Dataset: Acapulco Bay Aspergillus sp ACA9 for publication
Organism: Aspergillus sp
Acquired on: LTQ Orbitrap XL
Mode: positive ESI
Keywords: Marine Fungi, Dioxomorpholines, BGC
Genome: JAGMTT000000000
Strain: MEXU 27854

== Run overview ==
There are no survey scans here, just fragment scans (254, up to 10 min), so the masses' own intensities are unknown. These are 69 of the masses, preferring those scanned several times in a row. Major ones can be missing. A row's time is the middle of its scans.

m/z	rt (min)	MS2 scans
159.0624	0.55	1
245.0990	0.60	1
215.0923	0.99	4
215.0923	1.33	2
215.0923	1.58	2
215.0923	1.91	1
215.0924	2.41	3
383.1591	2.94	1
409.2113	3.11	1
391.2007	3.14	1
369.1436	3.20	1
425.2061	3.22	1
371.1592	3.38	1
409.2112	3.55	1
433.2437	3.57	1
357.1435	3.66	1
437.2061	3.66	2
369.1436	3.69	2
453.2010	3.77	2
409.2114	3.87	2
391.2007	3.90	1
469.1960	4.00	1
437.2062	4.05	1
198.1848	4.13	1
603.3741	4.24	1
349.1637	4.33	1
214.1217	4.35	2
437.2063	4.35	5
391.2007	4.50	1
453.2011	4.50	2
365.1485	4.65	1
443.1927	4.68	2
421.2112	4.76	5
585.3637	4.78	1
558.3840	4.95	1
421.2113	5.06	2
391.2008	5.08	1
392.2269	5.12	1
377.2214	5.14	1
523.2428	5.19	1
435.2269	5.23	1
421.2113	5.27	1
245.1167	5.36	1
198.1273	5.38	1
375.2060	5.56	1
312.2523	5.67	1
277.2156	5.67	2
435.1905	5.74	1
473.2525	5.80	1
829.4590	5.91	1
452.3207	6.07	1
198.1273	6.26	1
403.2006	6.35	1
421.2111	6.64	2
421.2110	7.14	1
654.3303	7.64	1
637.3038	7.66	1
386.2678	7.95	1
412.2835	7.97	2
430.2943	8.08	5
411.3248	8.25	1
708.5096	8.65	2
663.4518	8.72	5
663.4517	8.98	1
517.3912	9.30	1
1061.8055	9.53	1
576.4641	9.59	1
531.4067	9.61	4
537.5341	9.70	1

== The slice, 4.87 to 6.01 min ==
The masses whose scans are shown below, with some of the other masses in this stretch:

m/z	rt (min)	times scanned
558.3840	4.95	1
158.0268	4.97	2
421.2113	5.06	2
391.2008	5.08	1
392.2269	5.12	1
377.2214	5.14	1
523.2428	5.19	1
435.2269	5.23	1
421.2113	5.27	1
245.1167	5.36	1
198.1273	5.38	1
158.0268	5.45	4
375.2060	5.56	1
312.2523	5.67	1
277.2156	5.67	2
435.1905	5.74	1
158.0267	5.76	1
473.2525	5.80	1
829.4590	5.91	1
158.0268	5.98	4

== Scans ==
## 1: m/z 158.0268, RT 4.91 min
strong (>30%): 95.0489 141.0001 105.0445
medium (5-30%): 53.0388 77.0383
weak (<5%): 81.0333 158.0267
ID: C6H7NO2S, seen as [M+H]+. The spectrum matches Benzenesulfonamide, N=S(=O)(O)c1ccccc1 (MSI level 2). Regioisomers cannot be ruled out by MS2.
Peak formulas, by exact mass:
158.0267: C6H8NO2S+ (precursor)
141.0001: C6H5O2S+
95.0489: C6H7O+
81.0333: C5H5O+
77.0383: C6H5+ phenyl
53.0388: C4H5+

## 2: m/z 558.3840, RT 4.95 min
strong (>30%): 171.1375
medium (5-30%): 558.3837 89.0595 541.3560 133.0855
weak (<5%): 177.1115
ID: Likely CCCCCCCC(=O)OCCOCCOCCOCCOCCOCCOCCOCCOCCO (C26H52O11, [M+NH4]+). Estimated probability 0.74.
Possible structures for C26H52O11 [M+NH4]+ (probability):
CCCCCCCC(=O)OCCOCCOCCOCCOCCOCCOCCOCCOCCO 0.74
CCCCC(CC)C(=O)OCCOCCOCCOCCOCCOCCOCCOCCOCCO 0.05
not listed 0.21
Peak formulas, by exact mass:
558.3837: C26H56NO11+ (precursor)
541.3560: C26H53O11+
171.1375: C10H19O2+ from *CCOC(=O)CCCCCCC
133.0855: C6H13O3+ from *CCOCCOCCO
89.0595: C4H9O2+ from *CCOCCO

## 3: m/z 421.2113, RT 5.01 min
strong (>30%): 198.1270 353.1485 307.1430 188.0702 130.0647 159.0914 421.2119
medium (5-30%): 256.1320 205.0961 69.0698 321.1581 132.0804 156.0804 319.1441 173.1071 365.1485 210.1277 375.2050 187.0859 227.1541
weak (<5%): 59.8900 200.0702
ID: Ion C25H29N2O4+, likely [M+H]+ of C25H28N2O4; structure open. Estimated probability 1.00. Likely class: Carboxylic acids and derivatives.
Possible structures for C25H28N2O4 [M+H]+ (probability):
4,9-dideoxy-seco-PF1233 B carboxylic acid, C=CC(C)(C)c1[nH]c2ccccc2c1CC(NC(=O)C(O)Cc1ccccc1)C(=O)O 0.20
not listed 0.80
Peak formulas, by exact mass:
421.2119: C25H29N2O4+ (precursor)
375.2050: C24H27N2O2+
365.1485: C21H21N2O4+
353.1485: C20H21N2O4+
321.1581: C20H21N2O2+
319.1441: C20H19N2O2+
307.1430: C19H19N2O2+
256.1320: C16H18NO2+
227.1541: C15H19N2+
210.1277: C15H16N+
205.0961: C11H13N2O2+
200.0702: C12H10NO2+
198.1270: C14H16N+
188.0702: C11H10NO2+
187.0859: C11H11N2O+
173.1071: C11H13N2+
159.0914: C10H11N2+
156.0804: C11H10N+
132.0804: C9H10N+
130.0647: C9H8N+
69.0698: C5H9+

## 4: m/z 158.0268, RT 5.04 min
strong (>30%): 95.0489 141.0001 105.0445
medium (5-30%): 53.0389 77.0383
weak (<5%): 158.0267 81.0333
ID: [M+H]+ of Benzenesulfonamide (C6H7NO2S); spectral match. N=S(=O)(O)c1ccccc1.
Peak formulas, by exact mass:
158.0267: C6H8NO2S+ (precursor)
141.0001: C6H5O2S+
95.0489: C6H7O+
81.0333: C5H5O+
77.0383: C6H5+ phenyl
53.0389: C4H5+

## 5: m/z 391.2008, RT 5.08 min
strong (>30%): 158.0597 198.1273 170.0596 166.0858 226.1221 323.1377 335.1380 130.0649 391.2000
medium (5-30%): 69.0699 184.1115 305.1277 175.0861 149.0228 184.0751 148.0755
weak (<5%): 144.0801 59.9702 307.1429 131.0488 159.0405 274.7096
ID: Ion formula probably C24H27N2O3+. Estimated probability 0.63.
Possible structures for C24H26N2O3 [M+H]+ (probability):
CCOC(=O)c1ccc(NC(c2ccc3cccnc3c2O)C2CCCC2)cc1 0.12
CCOc1ccc(N2C(=O)CC(C=C3N(C)c4ccccc4C3(C)C)C2=O)cc1 0.06
not listed 0.82
Peak formulas, by exact mass:
391.2000: C24H27N2O3+ (precursor)
335.1380: C20H19N2O3+
323.1377: C19H19N2O3+
307.1429: C19H19N2O2+
305.1277: C19H17N2O2+
226.1221: C15H16NO+
198.1273: C14H16N+
184.1115: C13H14N+
184.0751: C12H10NO+
175.0861: C10H11N2O+
170.0596: C11H8NO+
166.0858: C9H12NO2+
158.0597: C10H8NO+
149.0228: C8H5O3+
148.0755: C9H10NO+
144.0801: C10H10N+
130.0649: C9H8N+
69.0699: C5H9+

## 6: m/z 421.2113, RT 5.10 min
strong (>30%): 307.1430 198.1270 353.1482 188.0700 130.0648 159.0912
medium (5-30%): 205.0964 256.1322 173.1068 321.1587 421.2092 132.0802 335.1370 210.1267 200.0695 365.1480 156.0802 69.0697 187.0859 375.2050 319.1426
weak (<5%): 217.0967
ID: Ion C25H29N2O4+, likely [M+H]+ of C25H28N2O4; structure open. Estimated probability 0.93. Likely class: Carboxylic acids and derivatives.
Peak formulas, by exact mass:
421.2092: C25H29N2O4+ (precursor)
375.2050: C24H27N2O2+
365.1480: C21H21N2O4+
353.1482: C20H21N2O4+
335.1370: C20H19N2O3+
321.1587: C20H21N2O2+
319.1426: C20H19N2O2+
307.1430: C19H19N2O2+
256.1322: C16H18NO2+
217.0967: C12H13N2O2+
210.1267: C15H16N+
205.0964: C11H13N2O2+
200.0695: C12H10NO2+
198.1270: C14H16N+
188.0700: C11H10NO2+
187.0859: C11H11N2O+
173.1068: C11H13N2+
159.0912: C10H11N2+
156.0802: C11H10N+
132.0802: C9H10N+
130.0648: C9H8N+
69.0697: C5H9+

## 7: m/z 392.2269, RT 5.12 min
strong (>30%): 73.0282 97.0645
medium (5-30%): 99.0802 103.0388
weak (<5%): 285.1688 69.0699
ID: Ranked ion formulas (unconfirmed): C18H34NO8+, score 0.65. The first would be C18H30O8 as [M+NH4]+. If C18H34NO8+: assigned product ions: 285.1688 C15H25O5+, 103.0388 C4H7O3+, 99.0802 C6H11O+, 97.0645 C6H9O+, 73.0282 C3H5O2+. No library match.

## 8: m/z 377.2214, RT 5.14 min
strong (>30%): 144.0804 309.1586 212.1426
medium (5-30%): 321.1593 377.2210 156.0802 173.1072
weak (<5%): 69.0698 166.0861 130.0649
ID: Ion C24H29N2O2+, likely [M+H]+ of C24H28N2O2; structure open. Estimated probability 0.78.
Peak formulas, by exact mass:
377.2210: C24H29N2O2+ (precursor)
321.1593: C20H21N2O2+
309.1586: C19H21N2O2+
212.1426: C15H18N+
173.1072: C11H13N2+
156.0802: C11H10N+
144.0804: C10H10N+
69.0698: C5H9+

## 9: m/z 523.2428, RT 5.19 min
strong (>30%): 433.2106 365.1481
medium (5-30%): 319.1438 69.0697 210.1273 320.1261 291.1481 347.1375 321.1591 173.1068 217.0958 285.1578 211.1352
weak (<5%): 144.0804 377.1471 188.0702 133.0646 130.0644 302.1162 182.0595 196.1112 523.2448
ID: Ion formula probably C29H35N2O7+. Estimated probability 0.58.
Peak formulas, by exact mass:
523.2448: C29H35N2O7+ (precursor)
433.2106: C26H29N2O4+
377.1471: C22H21N2O4+
365.1481: C21H21N2O4+
347.1375: C21H19N2O3+
321.1591: C20H21N2O2+
320.1261: C20H18NO3+
319.1438: C20H19N2O2+
291.1481: C19H19N2O+
285.1578: C17H21N2O2+
217.0958: C12H13N2O2+
210.1273: C15H16N+
188.0702: C11H10NO2+
173.1068: C11H13N2+
144.0804: C10H10N+
133.0646: C9H9O+
130.0644: C9H8N+
69.0697: C5H9+

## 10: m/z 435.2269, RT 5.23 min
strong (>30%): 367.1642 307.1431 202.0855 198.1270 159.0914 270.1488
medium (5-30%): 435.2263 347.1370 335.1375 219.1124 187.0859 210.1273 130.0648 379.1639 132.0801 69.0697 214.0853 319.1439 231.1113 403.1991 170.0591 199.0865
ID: Ion C26H31N2O4+, likely [M+H]+ of C26H30N2O4; structure open. Estimated probability 0.78.
Possible structures for C26H30N2O4 [M+H]+ (probability):
Mibetazrtine A, COC(=O)C(Cc1cn(CC=C(C)C)c2ccccc12)NC(=O)C(O)Cc1ccccc1 0.12
C=CC(C)(C)c1[nH]c2ccccc2c1CC(NC(=O)C(O)Cc1ccccc1)C(=O)OC (in silico) 0.05
not listed 0.83
Peak formulas, by exact mass:
435.2263: C26H31N2O4+ (precursor)
403.1991: C25H27N2O3+
379.1639: C22H23N2O4+
367.1642: C21H23N2O4+
347.1370: C21H19N2O3+
335.1375: C20H19N2O3+
319.1439: C20H19N2O2+
307.1431: C19H19N2O2+
270.1488: C17H20NO2+
231.1113: C13H15N2O2+
219.1124: C12H15N2O2+
214.0853: C13H12NO2+
210.1273: C15H16N+
202.0855: C12H12NO2+
199.0865: C12H11N2O+
198.1270: C14H16N+
187.0859: C11H11N2O+
170.0591: C11H8NO+
159.0914: C10H11N2+
132.0801: C9H10N+
130.0648: C9H8N+
69.0697: C5H9+

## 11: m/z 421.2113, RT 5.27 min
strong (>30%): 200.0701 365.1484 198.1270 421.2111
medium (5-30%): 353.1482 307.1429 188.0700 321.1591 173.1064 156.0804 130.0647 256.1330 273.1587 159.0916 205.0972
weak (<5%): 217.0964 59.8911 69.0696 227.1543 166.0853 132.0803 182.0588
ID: Ion C25H29N2O4+, likely [M+H]+ of C25H28N2O4; structure open. Estimated probability 0.95. Likely class: Carboxylic acids and derivatives.
Possible structures for C25H28N2O4 [M+H]+ (probability):
4,9-dideoxy-seco-PF1233 B carboxylic acid, C=CC(C)(C)c1[nH]c2ccccc2c1CC(NC(=O)C(O)Cc1ccccc1)C(=O)O 0.19
not listed 0.81
Peak formulas, by exact mass:
421.2111: C25H29N2O4+ (precursor)
365.1484: C21H21N2O4+
353.1482: C20H21N2O4+
321.1591: C20H21N2O2+
307.1429: C19H19N2O2+
273.1587: C16H21N2O2+
256.1330: C16H18NO2+
217.0964: C12H13N2O2+
205.0972: C11H13N2O2+
200.0701: C12H10NO2+
198.1270: C14H16N+
188.0700: C11H10NO2+
173.1064: C11H13N2+
159.0916: C10H11N2+
156.0804: C11H10N+
130.0647: C9H8N+

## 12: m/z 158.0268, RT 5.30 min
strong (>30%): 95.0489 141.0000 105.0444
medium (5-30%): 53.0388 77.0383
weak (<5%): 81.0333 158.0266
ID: Level 2: Benzenesulfonamide | C6H7NO2S | [M+H]+ | N=S(=O)(O)c1ccccc1.
Peak formulas, by exact mass:
158.0266: C6H8NO2S+ (precursor)
141.0000: C6H5O2S+
95.0489: C6H7O+
81.0333: C5H5O+
77.0383: C6H5+ phenyl
53.0388: C4H5+

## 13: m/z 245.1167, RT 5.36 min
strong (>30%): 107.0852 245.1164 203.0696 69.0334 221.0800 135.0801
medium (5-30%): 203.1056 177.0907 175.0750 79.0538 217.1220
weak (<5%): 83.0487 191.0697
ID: Ion formula C15H17O3+; adduct and structure open. Estimated probability 1.00.
Possible structures for C15H18O4 [M+H-H2O]+ (probability):
Cyclogregatin, CCC=CC=CC1(C)OC2=C(C(=O)CC(C)O2)C1=O 0.10
not listed 0.90
Peak formulas, by exact mass:
245.1164: C15H17O3+ (precursor)
217.1220: C14H17O2+
203.1056: C13H15O2+
203.0696: C12H11O3+
177.0907: C11H13O2+
175.0750: C11H11O2+
135.0801: C9H11O+
107.0852: C8H11+
79.0538: C6H7+
69.0334: C4H5O+

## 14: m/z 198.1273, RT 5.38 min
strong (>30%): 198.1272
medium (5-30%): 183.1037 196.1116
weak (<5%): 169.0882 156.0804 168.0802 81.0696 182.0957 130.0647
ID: Ion C14H16N+, likely [M+H]+ of C14H15N; structure open. Estimated probability 0.92.
Peak formulas, by exact mass:
198.1272: C14H16N+ (precursor)
182.0957: C13H12N+
168.0802: C12H10N+
156.0804: C11H10N+
81.0696: C6H9+

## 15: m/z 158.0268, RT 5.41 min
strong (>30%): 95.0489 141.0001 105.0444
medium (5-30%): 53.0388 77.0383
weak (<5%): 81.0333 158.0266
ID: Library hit: Benzenesulfonamide; C6H7NO2S; [M+H]+; N=S(=O)(O)c1ccccc1. No standard was run, so an isomer is possible.
Peak formulas, by exact mass:
158.0266: C6H8NO2S+ (precursor)
141.0001: C6H5O2S+
95.0489: C6H7O+
81.0333: C5H5O+
77.0383: C6H5+ phenyl
53.0388: C4H5+

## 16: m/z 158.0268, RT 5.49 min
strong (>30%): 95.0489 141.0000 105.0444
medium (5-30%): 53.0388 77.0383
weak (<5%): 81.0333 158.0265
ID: [M+H]+, C6H7NO2S, N=S(=O)(O)c1ccccc1, Benzenesulfonamide [level 2].
Peak formulas, by exact mass:
158.0265: C6H8NO2S+ (precursor)
141.0000: C6H5O2S+
95.0489: C6H7O+
81.0333: C5H5O+
77.0383: C6H5+ phenyl
53.0388: C4H5+

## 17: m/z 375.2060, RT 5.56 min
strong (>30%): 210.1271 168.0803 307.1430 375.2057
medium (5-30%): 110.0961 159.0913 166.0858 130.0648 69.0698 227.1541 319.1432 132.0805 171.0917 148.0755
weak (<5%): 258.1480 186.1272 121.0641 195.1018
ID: Ion C24H27N2O2+, likely [M+H]+ of C24H26N2O2; structure open. Estimated probability 0.82.
Peak formulas, by exact mass:
375.2057: C24H27N2O2+ (precursor)
319.1432: C20H19N2O2+
307.1430: C19H19N2O2+
258.1480: C16H20NO2+
227.1541: C15H19N2+
210.1271: C15H16N+
186.1272: C13H16N+
171.0917: C11H11N2+
168.0803: C12H10N+
166.0858: C9H12NO2+
159.0913: C10H11N2+
148.0755: C9H10NO+
132.0805: C9H10N+
130.0648: C9H8N+
110.0961: C7H12N+
69.0698: C5H9+

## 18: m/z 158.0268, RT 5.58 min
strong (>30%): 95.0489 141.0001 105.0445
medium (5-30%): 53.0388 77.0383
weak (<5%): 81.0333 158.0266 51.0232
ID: Benzenesulfonamide, C6H7NO2S, [M+H]+, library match (level 2). SMILES c1ccccc1S(=N)(=O)O.
Peak formulas, by exact mass:
158.0266: C6H8NO2S+ (precursor)
141.0001: C6H5O2S+
95.0489: C6H7O+
81.0333: C5H5O+
77.0383: C6H5+ phenyl
53.0388: C4H5+

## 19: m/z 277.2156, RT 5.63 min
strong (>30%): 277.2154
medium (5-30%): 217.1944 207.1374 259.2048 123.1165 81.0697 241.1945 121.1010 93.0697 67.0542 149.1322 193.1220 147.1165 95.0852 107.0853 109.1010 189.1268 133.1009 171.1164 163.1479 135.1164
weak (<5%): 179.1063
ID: Ion formula C18H29O2+; adduct and structure open. Estimated probability 1.00.
Peak formulas, by exact mass:
277.2154: C18H29O2+ (precursor)
259.2048: C18H27O+
241.1945: C18H25+
217.1944: C16H25+
207.1374: C13H19O2+
193.1220: C12H17O2+
189.1268: C13H17O+
179.1063: C11H15O2+
163.1479: C12H19+
149.1322: C11H17+
147.1165: C11H15+
135.1164: C10H15+
133.1009: C10H13+
123.1165: C9H15+
121.1010: C9H13+
109.1010: C8H13+
107.0853: C8H11+
95.0852: C7H11+
93.0697: C7H9+
81.0697: C6H9+
67.0542: C5H7+

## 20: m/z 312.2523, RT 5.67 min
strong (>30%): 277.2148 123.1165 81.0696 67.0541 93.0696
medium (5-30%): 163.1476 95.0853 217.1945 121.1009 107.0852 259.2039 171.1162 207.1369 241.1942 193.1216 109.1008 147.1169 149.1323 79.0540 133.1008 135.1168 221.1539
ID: Best formula C18H30O3 as [M+NH4]+; not identified further.
Peak formulas, by exact mass:
277.2148: C18H29O2+
259.2039: C18H27O+
241.1942: C18H25+
217.1945: C16H25+
171.1162: C13H15+
163.1476: C12H19+
149.1323: C11H17+
147.1169: C11H15+
135.1168: C10H15+
133.1008: C10H13+
123.1165: C9H15+
121.1009: C9H13+
109.1008: C8H13+
107.0852: C8H11+
95.0853: C7H11+
93.0696: C7H9+
81.0696: C6H9+
79.0540: C6H7+
67.0541: C5H7+

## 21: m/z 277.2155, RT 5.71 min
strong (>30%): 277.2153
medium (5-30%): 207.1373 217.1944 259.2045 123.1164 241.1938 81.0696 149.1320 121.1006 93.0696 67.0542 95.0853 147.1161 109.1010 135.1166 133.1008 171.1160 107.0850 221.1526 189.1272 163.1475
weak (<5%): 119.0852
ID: Elutes with scan 20, and the two masses fit one molecule, C18H30O3, as [M+NH4]+ there and [M+H-H2O]+ here. The ion is then C18H29O2+.
Peak formulas, by exact mass:
277.2153: C18H29O2+ (precursor)
259.2045: C18H27O+
241.1938: C18H25+
221.1526: C14H21O2+
217.1944: C16H25+
207.1373: C13H19O2+
189.1272: C13H17O+
163.1475: C12H19+
149.1320: C11H17+
147.1161: C11H15+
135.1166: C10H15+
133.1008: C10H13+
123.1164: C9H15+
121.1006: C9H13+
119.0852: C9H11+
109.1010: C8H13+
107.0850: C8H11+
95.0853: C7H11+
93.0696: C7H9+
81.0696: C6H9+
67.0542: C5H7+

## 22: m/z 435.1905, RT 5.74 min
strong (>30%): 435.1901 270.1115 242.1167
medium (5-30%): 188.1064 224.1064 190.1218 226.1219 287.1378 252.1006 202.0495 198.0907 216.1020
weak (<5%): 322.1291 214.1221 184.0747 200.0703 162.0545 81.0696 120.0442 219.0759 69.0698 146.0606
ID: Ion formula probably C25H27N2O5+. Estimated probability 0.84.
Peak formulas, by exact mass:
435.1901: C25H27N2O5+ (precursor)
287.1378: C16H19N2O3+
270.1115: C16H16NO3+
252.1006: C16H14NO2+
242.1167: C15H16NO2+
226.1219: C15H16NO+
224.1064: C15H14NO+
216.1020: C13H14NO2+
202.0495: C11H8NO3+
198.0907: C13H12NO+
190.1218: C12H16NO+
188.1064: C12H14NO+

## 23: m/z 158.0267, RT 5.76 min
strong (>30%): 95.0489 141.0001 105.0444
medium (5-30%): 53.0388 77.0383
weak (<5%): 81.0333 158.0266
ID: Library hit: Benzenesulfonamide; C6H7NO2S; [M+H]+; N=S(=O)(O)c1ccccc1.
Peak formulas, by exact mass:
158.0266: C6H8NO2S+ (precursor)
141.0001: C6H5O2S+
95.0489: C6H7O+
81.0333: C5H5O+
77.0383: C6H5+ phenyl
53.0388: C4H5+

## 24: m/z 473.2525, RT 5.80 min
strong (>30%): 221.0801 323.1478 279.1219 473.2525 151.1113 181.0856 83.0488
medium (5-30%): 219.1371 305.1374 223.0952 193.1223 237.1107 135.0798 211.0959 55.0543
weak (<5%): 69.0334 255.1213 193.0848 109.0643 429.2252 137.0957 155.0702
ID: Ion formula probably C27H37O7+. Estimated probability 0.64.
Peak formulas, by exact mass:
473.2525: C27H37O7+ (precursor)
429.2252: C25H33O6+
323.1478: C17H23O6+
305.1374: C17H21O5+
279.1219: C15H19O5+
255.1213: C13H19O5+
237.1107: C13H17O4+
223.0952: C12H15O4+
221.0801: C12H13O4+
219.1371: C14H19O2+
211.0959: C11H15O4+
193.1223: C12H17O2+
193.0848: C11H13O3+
181.0856: C10H13O3+
151.1113: C10H15O+
135.0798: C9H11O+
109.0643: C7H9O+
83.0488: C5H7O+
69.0334: C4H5O+
55.0543: C4H7+

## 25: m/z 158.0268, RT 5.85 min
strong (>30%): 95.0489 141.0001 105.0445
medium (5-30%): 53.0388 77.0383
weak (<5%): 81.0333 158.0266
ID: Level 2: Benzenesulfonamide | C6H7NO2S | [M+H]+ | N=S(=O)(O)c1ccccc1.
Peak formulas, by exact mass:
158.0266: C6H8NO2S+ (precursor)
141.0001: C6H5O2S+
95.0489: C6H7O+
81.0333: C5H5O+
77.0383: C6H5+ phenyl
53.0388: C4H5+

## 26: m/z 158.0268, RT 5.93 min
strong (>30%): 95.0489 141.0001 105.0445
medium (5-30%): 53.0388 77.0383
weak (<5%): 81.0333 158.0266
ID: Benzenesulfonamide, C6H7NO2S, [M+H]+, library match (level 2). SMILES c1cccc(S(=N)(=O)O)c1 A positional isomer or stereoisomer could give the same spectrum.
Peak formulas, by exact mass:
158.0266: C6H8NO2S+ (precursor)
141.0001: C6H5O2S+
95.0489: C6H7O+
81.0333: C5H5O+
77.0383: C6H5+ phenyl
53.0388: C4H5+

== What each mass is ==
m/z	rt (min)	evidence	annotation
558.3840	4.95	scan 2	likely CCCCCCCC(=O)OCCOCCOCCOCCOCCOCCOCCOCCOCCO, C26H52O11 [M+NH4]+, usually a lab contaminant
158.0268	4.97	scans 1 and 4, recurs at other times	putatively Benzenesulfonamide, C6H7NO2S [M+H]+ (perhaps background, or a peak's tail)
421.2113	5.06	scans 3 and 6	probably C25H28N2O4 [M+H]+
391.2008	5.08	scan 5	tentatively C24H27N2O3+
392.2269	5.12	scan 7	unassigned
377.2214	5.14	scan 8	probably C24H28N2O2 [M+H]+
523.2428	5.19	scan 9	tentatively C29H35N2O7+
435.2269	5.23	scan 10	probably C26H30N2O4 [M+H]+
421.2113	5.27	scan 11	probably C25H28N2O4 [M+H]+
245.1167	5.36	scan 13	C15H17O3+
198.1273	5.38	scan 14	probably C14H15N [M+H]+
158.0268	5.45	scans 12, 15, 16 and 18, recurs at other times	putatively Benzenesulfonamide, C6H7NO2S [M+H]+ (perhaps background, or a peak's tail)
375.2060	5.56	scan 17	probably C24H26N2O2 [M+H]+
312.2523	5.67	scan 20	probably C18H30O3 [M+NH4]+
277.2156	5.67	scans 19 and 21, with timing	probably [M+H-H2O]+ of the molecule that gives 312.2523 (C18H30O3)
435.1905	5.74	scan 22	tentatively C25H27N2O5+
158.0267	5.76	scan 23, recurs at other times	putatively Benzenesulfonamide, C6H7NO2S [M+H]+ (perhaps background, or a peak's tail)
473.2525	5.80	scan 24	tentatively C27H37O7+
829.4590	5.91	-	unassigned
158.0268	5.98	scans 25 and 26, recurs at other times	putatively Benzenesulfonamide, C6H7NO2S [M+H]+ (perhaps background, or a peak's tail)

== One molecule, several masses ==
- At 5.67 min, 2 masses probably come from one molecule, C18H30O3: 312.2523 [M+NH4]+ and 277.2156 [M+H-H2O]+.